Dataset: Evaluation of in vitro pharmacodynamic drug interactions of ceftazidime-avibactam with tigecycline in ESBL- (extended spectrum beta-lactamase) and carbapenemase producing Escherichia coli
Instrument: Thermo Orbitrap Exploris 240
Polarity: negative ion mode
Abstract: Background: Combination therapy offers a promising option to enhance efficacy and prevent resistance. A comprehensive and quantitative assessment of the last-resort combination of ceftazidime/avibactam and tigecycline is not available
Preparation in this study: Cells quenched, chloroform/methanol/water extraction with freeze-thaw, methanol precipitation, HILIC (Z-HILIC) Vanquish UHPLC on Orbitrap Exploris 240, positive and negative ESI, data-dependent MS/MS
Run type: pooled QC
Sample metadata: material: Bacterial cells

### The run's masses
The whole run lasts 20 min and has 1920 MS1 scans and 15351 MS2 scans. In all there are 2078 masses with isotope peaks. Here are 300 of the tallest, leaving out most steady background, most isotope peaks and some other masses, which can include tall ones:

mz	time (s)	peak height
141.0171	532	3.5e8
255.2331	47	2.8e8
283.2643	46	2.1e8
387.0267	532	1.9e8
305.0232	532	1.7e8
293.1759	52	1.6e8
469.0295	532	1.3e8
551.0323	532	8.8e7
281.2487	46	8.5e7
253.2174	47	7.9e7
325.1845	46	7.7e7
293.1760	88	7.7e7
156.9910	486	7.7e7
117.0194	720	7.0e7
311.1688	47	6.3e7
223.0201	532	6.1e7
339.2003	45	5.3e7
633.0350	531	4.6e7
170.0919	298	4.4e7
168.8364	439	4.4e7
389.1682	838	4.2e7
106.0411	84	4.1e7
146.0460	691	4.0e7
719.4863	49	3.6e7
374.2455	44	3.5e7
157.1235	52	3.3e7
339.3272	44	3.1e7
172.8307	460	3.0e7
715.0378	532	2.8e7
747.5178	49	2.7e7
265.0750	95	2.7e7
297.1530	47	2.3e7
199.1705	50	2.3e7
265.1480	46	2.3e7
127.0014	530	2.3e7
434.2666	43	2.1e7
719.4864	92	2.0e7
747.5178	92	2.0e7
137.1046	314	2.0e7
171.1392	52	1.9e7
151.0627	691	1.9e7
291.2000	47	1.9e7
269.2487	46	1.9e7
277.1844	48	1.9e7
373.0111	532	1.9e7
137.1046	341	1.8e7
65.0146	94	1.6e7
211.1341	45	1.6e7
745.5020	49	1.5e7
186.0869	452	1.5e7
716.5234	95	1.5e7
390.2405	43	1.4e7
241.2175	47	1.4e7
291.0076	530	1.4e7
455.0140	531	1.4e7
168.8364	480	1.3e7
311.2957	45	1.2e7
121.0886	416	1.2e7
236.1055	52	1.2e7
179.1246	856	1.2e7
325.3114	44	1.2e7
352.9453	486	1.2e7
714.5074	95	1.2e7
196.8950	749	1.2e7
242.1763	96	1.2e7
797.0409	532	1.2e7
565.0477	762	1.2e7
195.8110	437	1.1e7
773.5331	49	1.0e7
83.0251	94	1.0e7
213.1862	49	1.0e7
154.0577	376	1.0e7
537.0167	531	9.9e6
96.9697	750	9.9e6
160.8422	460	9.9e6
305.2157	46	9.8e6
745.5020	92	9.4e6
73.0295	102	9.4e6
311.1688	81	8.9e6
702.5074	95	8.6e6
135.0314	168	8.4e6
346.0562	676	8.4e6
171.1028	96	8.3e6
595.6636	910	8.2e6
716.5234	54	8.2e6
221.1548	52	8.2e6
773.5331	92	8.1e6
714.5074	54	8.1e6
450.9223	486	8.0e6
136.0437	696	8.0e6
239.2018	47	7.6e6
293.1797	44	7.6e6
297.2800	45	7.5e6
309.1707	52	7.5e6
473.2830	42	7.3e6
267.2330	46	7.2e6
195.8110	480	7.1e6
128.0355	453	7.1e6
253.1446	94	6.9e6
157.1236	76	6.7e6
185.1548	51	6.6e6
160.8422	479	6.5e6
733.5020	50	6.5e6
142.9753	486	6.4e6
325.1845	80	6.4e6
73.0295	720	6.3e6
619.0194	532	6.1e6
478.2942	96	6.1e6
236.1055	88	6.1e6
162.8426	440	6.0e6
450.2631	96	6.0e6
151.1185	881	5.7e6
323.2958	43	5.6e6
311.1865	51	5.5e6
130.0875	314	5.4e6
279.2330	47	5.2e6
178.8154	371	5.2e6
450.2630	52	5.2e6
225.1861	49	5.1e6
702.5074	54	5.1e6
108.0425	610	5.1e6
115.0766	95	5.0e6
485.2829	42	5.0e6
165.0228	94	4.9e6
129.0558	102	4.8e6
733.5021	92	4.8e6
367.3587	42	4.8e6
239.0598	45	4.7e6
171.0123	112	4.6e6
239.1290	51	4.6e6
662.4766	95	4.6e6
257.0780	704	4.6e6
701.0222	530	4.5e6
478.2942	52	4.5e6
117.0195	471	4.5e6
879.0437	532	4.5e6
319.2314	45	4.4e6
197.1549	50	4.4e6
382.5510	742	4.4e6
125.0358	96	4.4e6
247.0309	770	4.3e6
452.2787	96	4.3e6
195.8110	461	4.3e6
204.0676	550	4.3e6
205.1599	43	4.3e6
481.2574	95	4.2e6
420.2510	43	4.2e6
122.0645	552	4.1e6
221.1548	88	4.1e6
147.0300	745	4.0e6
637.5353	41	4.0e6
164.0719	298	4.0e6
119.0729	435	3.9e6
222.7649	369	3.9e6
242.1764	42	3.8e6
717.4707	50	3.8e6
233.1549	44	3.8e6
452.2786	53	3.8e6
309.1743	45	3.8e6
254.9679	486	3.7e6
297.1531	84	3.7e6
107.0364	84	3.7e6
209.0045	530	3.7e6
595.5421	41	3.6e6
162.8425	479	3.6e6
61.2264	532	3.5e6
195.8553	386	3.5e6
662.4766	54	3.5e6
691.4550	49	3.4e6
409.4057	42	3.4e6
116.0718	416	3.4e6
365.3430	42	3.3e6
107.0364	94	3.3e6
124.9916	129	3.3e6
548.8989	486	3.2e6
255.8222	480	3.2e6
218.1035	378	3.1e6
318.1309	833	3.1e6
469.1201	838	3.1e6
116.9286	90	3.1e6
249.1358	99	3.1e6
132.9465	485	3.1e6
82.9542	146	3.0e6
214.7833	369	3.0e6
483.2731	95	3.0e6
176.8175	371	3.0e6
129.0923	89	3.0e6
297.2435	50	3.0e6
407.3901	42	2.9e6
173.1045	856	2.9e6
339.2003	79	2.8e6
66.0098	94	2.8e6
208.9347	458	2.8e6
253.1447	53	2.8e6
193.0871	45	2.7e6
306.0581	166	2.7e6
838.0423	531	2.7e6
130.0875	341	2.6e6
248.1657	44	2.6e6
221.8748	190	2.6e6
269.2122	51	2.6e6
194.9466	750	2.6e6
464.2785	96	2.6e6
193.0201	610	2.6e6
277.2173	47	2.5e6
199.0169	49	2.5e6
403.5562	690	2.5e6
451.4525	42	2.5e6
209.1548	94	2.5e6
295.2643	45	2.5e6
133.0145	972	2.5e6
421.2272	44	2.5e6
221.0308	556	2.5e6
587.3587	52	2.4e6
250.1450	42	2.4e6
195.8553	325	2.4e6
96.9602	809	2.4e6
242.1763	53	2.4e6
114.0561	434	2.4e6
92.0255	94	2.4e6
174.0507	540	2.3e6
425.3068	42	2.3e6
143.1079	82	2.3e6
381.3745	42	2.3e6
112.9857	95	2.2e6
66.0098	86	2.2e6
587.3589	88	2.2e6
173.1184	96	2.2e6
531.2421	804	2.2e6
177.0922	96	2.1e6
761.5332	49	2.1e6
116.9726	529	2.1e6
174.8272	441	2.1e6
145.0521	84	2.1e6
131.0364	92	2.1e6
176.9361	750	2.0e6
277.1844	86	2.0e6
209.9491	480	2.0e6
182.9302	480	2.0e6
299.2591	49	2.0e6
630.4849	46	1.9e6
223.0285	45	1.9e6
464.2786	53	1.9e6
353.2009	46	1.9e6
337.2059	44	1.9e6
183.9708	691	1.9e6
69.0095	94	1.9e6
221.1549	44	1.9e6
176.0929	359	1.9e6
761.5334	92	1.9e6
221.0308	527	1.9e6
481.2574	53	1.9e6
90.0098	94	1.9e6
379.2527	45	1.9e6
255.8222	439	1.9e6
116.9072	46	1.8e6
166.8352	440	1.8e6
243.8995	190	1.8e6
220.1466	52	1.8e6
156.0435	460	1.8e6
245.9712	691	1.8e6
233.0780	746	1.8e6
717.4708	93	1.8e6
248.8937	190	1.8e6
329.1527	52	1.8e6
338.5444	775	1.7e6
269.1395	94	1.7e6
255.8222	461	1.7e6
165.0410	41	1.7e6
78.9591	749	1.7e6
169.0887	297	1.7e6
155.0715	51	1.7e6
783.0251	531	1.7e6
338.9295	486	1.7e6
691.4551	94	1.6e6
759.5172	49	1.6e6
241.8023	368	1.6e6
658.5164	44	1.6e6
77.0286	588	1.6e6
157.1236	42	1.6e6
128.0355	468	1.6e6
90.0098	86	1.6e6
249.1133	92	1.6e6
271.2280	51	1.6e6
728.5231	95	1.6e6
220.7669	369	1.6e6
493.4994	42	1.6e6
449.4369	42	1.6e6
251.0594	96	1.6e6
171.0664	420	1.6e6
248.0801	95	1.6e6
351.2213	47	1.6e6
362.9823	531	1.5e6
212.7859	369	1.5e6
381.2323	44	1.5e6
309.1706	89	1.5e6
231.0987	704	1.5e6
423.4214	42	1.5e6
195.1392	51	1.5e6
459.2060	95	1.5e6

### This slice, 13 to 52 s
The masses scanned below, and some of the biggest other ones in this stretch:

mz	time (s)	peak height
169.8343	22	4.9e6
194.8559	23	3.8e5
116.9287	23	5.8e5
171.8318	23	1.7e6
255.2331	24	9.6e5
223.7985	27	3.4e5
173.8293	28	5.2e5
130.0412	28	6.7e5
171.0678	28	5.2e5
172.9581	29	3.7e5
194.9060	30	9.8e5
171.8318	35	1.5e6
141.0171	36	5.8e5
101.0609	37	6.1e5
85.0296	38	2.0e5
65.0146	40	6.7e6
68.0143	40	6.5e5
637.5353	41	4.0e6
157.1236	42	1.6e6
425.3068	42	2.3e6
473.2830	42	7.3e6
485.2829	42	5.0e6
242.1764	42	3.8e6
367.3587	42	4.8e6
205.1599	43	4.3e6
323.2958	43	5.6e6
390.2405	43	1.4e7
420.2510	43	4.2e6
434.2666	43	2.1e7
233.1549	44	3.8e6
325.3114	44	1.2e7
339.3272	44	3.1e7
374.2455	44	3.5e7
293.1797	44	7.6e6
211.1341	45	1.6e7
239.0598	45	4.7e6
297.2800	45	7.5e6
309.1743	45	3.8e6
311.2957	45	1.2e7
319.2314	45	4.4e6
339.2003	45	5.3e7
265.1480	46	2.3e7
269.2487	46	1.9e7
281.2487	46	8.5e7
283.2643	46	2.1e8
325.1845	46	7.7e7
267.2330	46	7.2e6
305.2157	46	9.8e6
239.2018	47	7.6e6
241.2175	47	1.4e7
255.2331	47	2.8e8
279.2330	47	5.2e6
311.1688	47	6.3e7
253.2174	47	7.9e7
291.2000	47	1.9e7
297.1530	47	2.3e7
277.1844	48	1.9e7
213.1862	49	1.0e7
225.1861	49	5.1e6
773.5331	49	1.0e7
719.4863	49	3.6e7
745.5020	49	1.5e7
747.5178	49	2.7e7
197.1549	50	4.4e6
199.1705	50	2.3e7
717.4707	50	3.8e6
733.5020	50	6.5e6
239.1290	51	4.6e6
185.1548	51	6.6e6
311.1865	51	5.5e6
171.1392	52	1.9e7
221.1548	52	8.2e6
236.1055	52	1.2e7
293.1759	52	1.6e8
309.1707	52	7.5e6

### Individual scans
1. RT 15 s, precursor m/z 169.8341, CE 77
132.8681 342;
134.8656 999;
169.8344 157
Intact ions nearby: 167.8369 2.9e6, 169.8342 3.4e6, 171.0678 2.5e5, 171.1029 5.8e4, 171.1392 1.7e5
Reads as inorganic or metal-containing ion. A better scan would help confirm this. Confidence 0.78.

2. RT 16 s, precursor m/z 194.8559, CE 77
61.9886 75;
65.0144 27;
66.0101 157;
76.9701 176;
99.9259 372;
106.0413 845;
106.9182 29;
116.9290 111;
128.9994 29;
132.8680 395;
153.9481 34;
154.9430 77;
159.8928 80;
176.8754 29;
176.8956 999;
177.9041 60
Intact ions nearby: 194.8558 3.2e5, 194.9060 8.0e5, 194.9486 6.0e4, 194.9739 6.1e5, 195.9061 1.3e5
Reads as inorganic or metal-containing ion. Confidence 0.80. The spectrum may be mixed.

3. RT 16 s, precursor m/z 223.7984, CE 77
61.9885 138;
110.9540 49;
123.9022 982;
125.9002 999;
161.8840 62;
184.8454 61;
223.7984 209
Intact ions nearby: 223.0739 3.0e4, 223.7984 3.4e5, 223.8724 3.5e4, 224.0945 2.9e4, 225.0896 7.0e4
Reads as inorganic or metal-containing ion. Confidence 0.80.

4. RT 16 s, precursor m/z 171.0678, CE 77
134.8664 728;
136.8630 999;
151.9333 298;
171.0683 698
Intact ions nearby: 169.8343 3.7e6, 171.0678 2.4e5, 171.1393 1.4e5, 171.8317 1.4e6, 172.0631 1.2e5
Ion formula C9H7N4-; adduct and structure open. A better scan would help confirm this.

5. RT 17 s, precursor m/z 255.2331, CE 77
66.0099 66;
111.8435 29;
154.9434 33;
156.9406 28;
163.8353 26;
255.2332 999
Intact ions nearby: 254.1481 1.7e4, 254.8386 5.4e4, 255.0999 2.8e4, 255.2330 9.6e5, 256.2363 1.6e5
Ion formula probably C16H31O2-.

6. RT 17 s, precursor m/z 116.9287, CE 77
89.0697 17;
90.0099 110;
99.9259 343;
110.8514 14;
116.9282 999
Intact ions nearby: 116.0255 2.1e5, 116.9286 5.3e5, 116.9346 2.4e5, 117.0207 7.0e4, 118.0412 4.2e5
Reads as inorganic or metal-containing ion. Confidence 0.65.

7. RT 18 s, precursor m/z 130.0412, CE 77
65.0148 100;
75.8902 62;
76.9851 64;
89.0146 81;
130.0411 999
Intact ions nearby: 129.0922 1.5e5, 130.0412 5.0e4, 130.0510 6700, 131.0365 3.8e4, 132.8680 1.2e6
C7H4N3-; most likely C7H5N3 as [M-H]-. No structure assigned. Confidence 0.87.
Structure candidates for C7H5N3 [M-H]-, most likely first: 2-(1,3-dihydropyrrol-2-ylidene)propanedinitrile, N#CC(C#N)=C1CC=CN1: 7%; 2-(4-iminobut-3-en-2-ylidene)propanedinitrile, CC(C=C=N)=C(C#N)C#N: 4%; 3-(2-methylpyrazol-3-yl)prop-2-ynenitrile, Cn1nccc1C#CC#N: 4%; 3-(5-methyl-1H-pyrazol-4-yl)prop-2-ynenitrile, Cc1[nH]ncc1C#CC#N: 3%; 2-methylprop-1-ene-1,1,3-tricarbonitrile, CC(CC#N)=C(C#N)C#N: 3%; other: 79%

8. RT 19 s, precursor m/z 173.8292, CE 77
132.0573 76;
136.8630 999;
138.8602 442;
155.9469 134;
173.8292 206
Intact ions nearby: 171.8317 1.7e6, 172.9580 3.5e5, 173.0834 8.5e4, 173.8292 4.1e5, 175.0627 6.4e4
Reads as inorganic or metal-containing ion. Confidence 0.80.

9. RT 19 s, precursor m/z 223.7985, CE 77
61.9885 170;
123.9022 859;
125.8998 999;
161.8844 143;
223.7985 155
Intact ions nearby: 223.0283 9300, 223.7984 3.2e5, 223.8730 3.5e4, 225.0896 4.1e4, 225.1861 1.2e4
Reads as inorganic or metal-containing ion. Confidence 0.80.

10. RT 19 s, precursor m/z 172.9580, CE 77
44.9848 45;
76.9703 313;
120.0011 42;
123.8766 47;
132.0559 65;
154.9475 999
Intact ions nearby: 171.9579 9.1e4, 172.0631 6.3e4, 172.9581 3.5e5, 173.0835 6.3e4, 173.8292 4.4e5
Neutral losses: H2O to 154.9475. Ion formula C2H5O5S2-; adduct and structure open. A better scan would help confirm this. Confidence 0.91.

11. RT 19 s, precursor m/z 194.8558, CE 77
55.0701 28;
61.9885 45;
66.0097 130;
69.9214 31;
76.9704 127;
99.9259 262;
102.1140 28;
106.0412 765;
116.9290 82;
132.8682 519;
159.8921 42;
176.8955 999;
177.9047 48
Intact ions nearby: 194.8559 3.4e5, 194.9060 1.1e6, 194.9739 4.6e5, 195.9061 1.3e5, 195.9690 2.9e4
Reads as inorganic or metal-containing ion. Confidence 0.80. The spectrum may be mixed.

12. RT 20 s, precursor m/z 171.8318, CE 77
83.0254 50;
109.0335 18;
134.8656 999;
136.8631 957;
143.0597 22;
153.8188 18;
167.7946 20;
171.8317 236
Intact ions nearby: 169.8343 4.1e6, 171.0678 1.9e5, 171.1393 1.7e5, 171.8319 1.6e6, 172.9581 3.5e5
Reads as inorganic or metal-containing ion. A better scan would help confirm this. Confidence 0.78.

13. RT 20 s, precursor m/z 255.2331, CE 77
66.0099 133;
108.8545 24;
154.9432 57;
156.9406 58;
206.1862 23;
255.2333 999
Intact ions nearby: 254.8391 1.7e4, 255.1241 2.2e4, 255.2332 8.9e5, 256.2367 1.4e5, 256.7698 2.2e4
Ion formula C16H31O2-; adduct and structure open.

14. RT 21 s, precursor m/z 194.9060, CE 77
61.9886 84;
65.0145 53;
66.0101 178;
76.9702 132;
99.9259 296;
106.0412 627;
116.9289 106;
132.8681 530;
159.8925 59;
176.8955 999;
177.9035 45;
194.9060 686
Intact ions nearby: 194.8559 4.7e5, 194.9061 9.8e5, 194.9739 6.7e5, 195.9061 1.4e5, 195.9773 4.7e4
Reads as inorganic or metal-containing ion. Confidence 0.80. The spectrum may be mixed.

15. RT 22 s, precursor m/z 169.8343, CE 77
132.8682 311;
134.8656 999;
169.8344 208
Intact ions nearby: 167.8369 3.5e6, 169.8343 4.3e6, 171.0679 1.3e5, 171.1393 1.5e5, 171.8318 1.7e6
Reads as inorganic or metal-containing ion. A better scan would help confirm this. Confidence 0.78.

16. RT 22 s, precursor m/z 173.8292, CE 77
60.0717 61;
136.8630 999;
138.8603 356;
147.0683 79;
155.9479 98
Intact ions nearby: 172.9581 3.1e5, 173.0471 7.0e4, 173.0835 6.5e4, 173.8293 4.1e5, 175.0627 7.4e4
Reads as inorganic or metal-containing ion. Confidence 0.80.

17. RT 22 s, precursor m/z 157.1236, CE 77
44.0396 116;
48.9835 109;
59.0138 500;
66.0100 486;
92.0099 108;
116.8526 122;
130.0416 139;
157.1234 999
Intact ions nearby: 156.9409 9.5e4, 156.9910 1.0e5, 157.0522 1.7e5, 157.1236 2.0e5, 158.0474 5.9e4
C9H17O2-; most likely C9H18O2 as [M-H]-. No structure assigned. The spectrum may be mixed.

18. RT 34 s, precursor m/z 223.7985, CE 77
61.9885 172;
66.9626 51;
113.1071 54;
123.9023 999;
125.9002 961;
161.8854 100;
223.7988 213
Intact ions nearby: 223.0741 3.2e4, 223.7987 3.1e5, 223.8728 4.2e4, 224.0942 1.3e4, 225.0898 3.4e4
Reads as inorganic or metal-containing ion. Confidence 0.80.

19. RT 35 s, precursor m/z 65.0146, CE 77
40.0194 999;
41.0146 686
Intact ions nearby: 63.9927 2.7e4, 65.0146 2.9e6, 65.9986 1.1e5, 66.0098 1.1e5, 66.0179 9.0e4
Ion formula C3HN2-; adduct and structure open. This ion alone may not settle the call. Some main peaks are unassigned, so the spectrum may be mixed.

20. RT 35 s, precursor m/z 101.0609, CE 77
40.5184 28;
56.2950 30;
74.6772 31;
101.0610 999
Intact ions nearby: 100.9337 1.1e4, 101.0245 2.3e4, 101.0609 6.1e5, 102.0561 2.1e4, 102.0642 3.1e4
Ion formula C5H9O2-; adduct and structure open. A better scan would help confirm this.

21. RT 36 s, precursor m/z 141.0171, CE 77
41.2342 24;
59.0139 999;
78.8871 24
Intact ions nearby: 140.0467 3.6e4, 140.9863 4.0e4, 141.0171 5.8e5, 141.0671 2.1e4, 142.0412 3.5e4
Ion formula probably C4H6NaO4-. This ion alone may not settle the call. Confidence 0.82.

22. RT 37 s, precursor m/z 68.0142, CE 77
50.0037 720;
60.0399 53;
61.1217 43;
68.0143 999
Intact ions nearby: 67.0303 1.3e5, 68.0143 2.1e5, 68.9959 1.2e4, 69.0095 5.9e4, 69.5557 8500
Neutral losses: H2O to 50.0037. C3H2NO-; most likely C3H3NO as [M-H]-. No structure assigned. A better scan would help confirm this. Confidence 0.84.
Structure candidates for C3H3NO [M-H]-, most likely first: 2-aminocycloprop-2-en-1-one, Nc1cc1=O: 12%; Propiolamide, C#CC(N)=O: 5%; 2-hydroxyprop-2-enenitrile, C=C(O)C#N: 3%; other: 80%

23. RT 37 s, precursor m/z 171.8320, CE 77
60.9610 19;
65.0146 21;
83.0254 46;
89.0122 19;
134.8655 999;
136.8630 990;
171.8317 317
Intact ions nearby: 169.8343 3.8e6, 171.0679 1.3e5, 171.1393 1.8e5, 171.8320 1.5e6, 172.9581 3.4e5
Reads as inorganic or metal-containing ion. A better scan would help confirm this. Confidence 0.78.

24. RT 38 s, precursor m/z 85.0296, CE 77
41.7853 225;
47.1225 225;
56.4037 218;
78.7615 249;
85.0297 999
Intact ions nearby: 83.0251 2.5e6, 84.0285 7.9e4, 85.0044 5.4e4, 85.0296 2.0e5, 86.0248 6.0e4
Ion formula C4H5O2-; adduct and structure open. A better scan would help confirm this.

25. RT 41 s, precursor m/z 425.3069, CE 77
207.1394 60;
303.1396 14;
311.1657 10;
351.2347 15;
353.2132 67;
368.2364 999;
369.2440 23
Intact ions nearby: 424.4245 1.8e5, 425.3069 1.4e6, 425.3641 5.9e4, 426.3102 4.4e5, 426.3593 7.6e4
C28H41O3-; most likely C28H42O3 as [M-H]-. No structure assigned. Confidence 0.81.
Structure candidates for C28H42O3 [M-H]-, most likely first: CC(C)(C)c1cc(O)cc(C(C)(C)C)c1Oc1c(C(C)(C)C)cc(O)cc1C(C)(C)C: 11%; CC(C)(C)c1cc(Oc2cc(C(C)(C)C)c(O)c(C(C)(C)C)c2)cc(C(C)(C)C)c1O: 8%; CC(C)(C)c1cc(Oc2cc(C(C)(C)C)c(O)cc2C(C)(C)C)c(C(C)(C)C)cc1O: 4%; 3,5-dibutyl-4-(2,6-dibutyl-4-hydroxyphenoxy)phenol, CCCCc1cc(O)cc(CCCC)c1Oc1c(CCCC)cc(O)cc1CCCC: 4%; other: 73%

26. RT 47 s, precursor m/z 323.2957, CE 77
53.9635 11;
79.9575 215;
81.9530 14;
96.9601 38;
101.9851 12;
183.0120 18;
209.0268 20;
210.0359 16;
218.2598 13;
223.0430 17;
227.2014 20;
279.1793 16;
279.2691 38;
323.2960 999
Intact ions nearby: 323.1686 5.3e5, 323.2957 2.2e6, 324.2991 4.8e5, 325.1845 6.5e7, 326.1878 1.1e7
C21H39O2-; most likely C21H40O2 as [M-H]-. No structure assigned.

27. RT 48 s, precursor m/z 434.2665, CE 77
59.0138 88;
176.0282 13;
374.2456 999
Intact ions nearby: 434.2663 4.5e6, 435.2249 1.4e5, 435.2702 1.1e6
Neutral losses: C2H4O2 to 374.2456. Ion formula probably C23H36N3O5-. Confidence 0.82.

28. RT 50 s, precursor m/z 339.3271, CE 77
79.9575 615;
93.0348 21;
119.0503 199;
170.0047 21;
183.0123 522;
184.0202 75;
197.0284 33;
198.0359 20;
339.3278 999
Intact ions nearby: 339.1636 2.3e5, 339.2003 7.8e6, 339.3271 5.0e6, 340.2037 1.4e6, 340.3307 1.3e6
Ion formula probably C22H43O2-. The spectrum may be mixed.

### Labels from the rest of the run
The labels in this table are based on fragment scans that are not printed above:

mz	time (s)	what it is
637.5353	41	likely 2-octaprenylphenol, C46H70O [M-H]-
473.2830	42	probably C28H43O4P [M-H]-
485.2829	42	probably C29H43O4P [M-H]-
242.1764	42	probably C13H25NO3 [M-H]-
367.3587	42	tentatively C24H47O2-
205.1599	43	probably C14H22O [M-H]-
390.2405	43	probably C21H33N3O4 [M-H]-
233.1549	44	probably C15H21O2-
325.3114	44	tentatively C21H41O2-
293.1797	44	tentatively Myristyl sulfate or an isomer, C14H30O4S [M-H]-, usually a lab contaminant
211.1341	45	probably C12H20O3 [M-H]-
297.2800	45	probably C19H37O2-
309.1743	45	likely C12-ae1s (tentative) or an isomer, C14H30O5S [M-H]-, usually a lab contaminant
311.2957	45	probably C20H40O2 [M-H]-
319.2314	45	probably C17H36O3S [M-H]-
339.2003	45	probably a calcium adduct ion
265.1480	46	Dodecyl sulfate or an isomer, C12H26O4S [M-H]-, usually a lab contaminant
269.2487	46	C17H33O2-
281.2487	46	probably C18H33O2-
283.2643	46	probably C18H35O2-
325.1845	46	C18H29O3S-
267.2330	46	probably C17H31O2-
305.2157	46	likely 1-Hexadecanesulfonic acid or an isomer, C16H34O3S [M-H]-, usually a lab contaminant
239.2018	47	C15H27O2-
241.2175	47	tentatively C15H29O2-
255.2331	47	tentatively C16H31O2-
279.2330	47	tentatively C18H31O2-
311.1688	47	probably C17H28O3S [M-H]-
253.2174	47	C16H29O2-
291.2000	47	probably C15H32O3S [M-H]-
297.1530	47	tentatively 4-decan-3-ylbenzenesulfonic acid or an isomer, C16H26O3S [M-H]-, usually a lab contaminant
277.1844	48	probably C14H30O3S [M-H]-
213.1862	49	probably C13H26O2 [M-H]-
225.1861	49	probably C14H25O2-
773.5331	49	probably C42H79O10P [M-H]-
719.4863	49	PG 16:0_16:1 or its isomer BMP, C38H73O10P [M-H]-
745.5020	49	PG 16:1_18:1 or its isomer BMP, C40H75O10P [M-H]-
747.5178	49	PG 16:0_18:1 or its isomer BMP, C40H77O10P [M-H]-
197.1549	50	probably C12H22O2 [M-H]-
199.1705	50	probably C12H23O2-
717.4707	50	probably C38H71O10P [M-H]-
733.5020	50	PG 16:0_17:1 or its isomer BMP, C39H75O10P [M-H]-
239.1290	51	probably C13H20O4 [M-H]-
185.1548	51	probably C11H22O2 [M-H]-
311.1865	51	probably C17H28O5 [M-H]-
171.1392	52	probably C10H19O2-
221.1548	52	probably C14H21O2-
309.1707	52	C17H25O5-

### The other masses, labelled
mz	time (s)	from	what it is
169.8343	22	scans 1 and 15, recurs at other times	probably an inorganic or metal-containing ion (perhaps background, or a peak's tail)
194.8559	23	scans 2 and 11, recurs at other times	probably an inorganic or metal-containing ion (perhaps background, or a peak's tail)
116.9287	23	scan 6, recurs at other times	probably an inorganic or metal-containing ion (perhaps background, or a peak's tail)
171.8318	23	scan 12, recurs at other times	probably an inorganic or metal-containing ion (perhaps background, or a peak's tail)
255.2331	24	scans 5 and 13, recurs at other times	tentatively C16H31O2- (perhaps background, or a peak's tail)
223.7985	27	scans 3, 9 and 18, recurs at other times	probably an inorganic or metal-containing ion (perhaps background, or a peak's tail)
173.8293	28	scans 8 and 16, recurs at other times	probably an inorganic or metal-containing ion (perhaps background, or a peak's tail)
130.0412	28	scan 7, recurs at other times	probably C7H5N3 [M-H]- (perhaps background, or a peak's tail)
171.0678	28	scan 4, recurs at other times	probably C9H7N4- (perhaps background, or a peak's tail)
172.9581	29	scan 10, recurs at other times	probably C2H5O5S2- (perhaps background, or a peak's tail)
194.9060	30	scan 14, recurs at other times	probably an inorganic or metal-containing ion (perhaps background, or a peak's tail)
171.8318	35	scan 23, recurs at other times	probably an inorganic or metal-containing ion (perhaps background, or a peak's tail)
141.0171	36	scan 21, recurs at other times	tentatively C4H6NaO4- (perhaps background, or a peak's tail)
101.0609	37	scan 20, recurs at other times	probably C5H9O2- (perhaps background, or a peak's tail)
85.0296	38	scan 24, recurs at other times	probably C4H5O2- (perhaps background, or a peak's tail)
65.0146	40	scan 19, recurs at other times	probably C3HN2- (the spectrum may be mixed) (perhaps background, or a peak's tail)
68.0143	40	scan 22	probably C3H3NO [M-H]-
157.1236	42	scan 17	probably C9H18O2 [M-H]- (the spectrum may be mixed)
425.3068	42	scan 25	probably C28H42O3 [M-H]-
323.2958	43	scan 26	probably C21H40O2 [M-H]-
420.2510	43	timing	probably [M+HCOO]- of the molecule that gives 434.2666 (tentatively C21H33N3O3)
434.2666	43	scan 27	tentatively C23H36N3O5-, which with 374.2455 and 420.2510 fits [M+CH3COO]- of C21H33N3O3
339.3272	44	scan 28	tentatively C22H43O2- (the spectrum may be mixed)
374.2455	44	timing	probably [M-H]- of the molecule that gives 434.2666 (tentatively C21H33N3O3)
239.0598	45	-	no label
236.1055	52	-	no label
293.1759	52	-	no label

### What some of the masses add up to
- At 43 s, 3 masses probably come from one molecule, C21H33N3O3: 434.2666 [M+CH3COO]-, 374.2455 [M-H]- and 420.2510 [M+HCOO]-.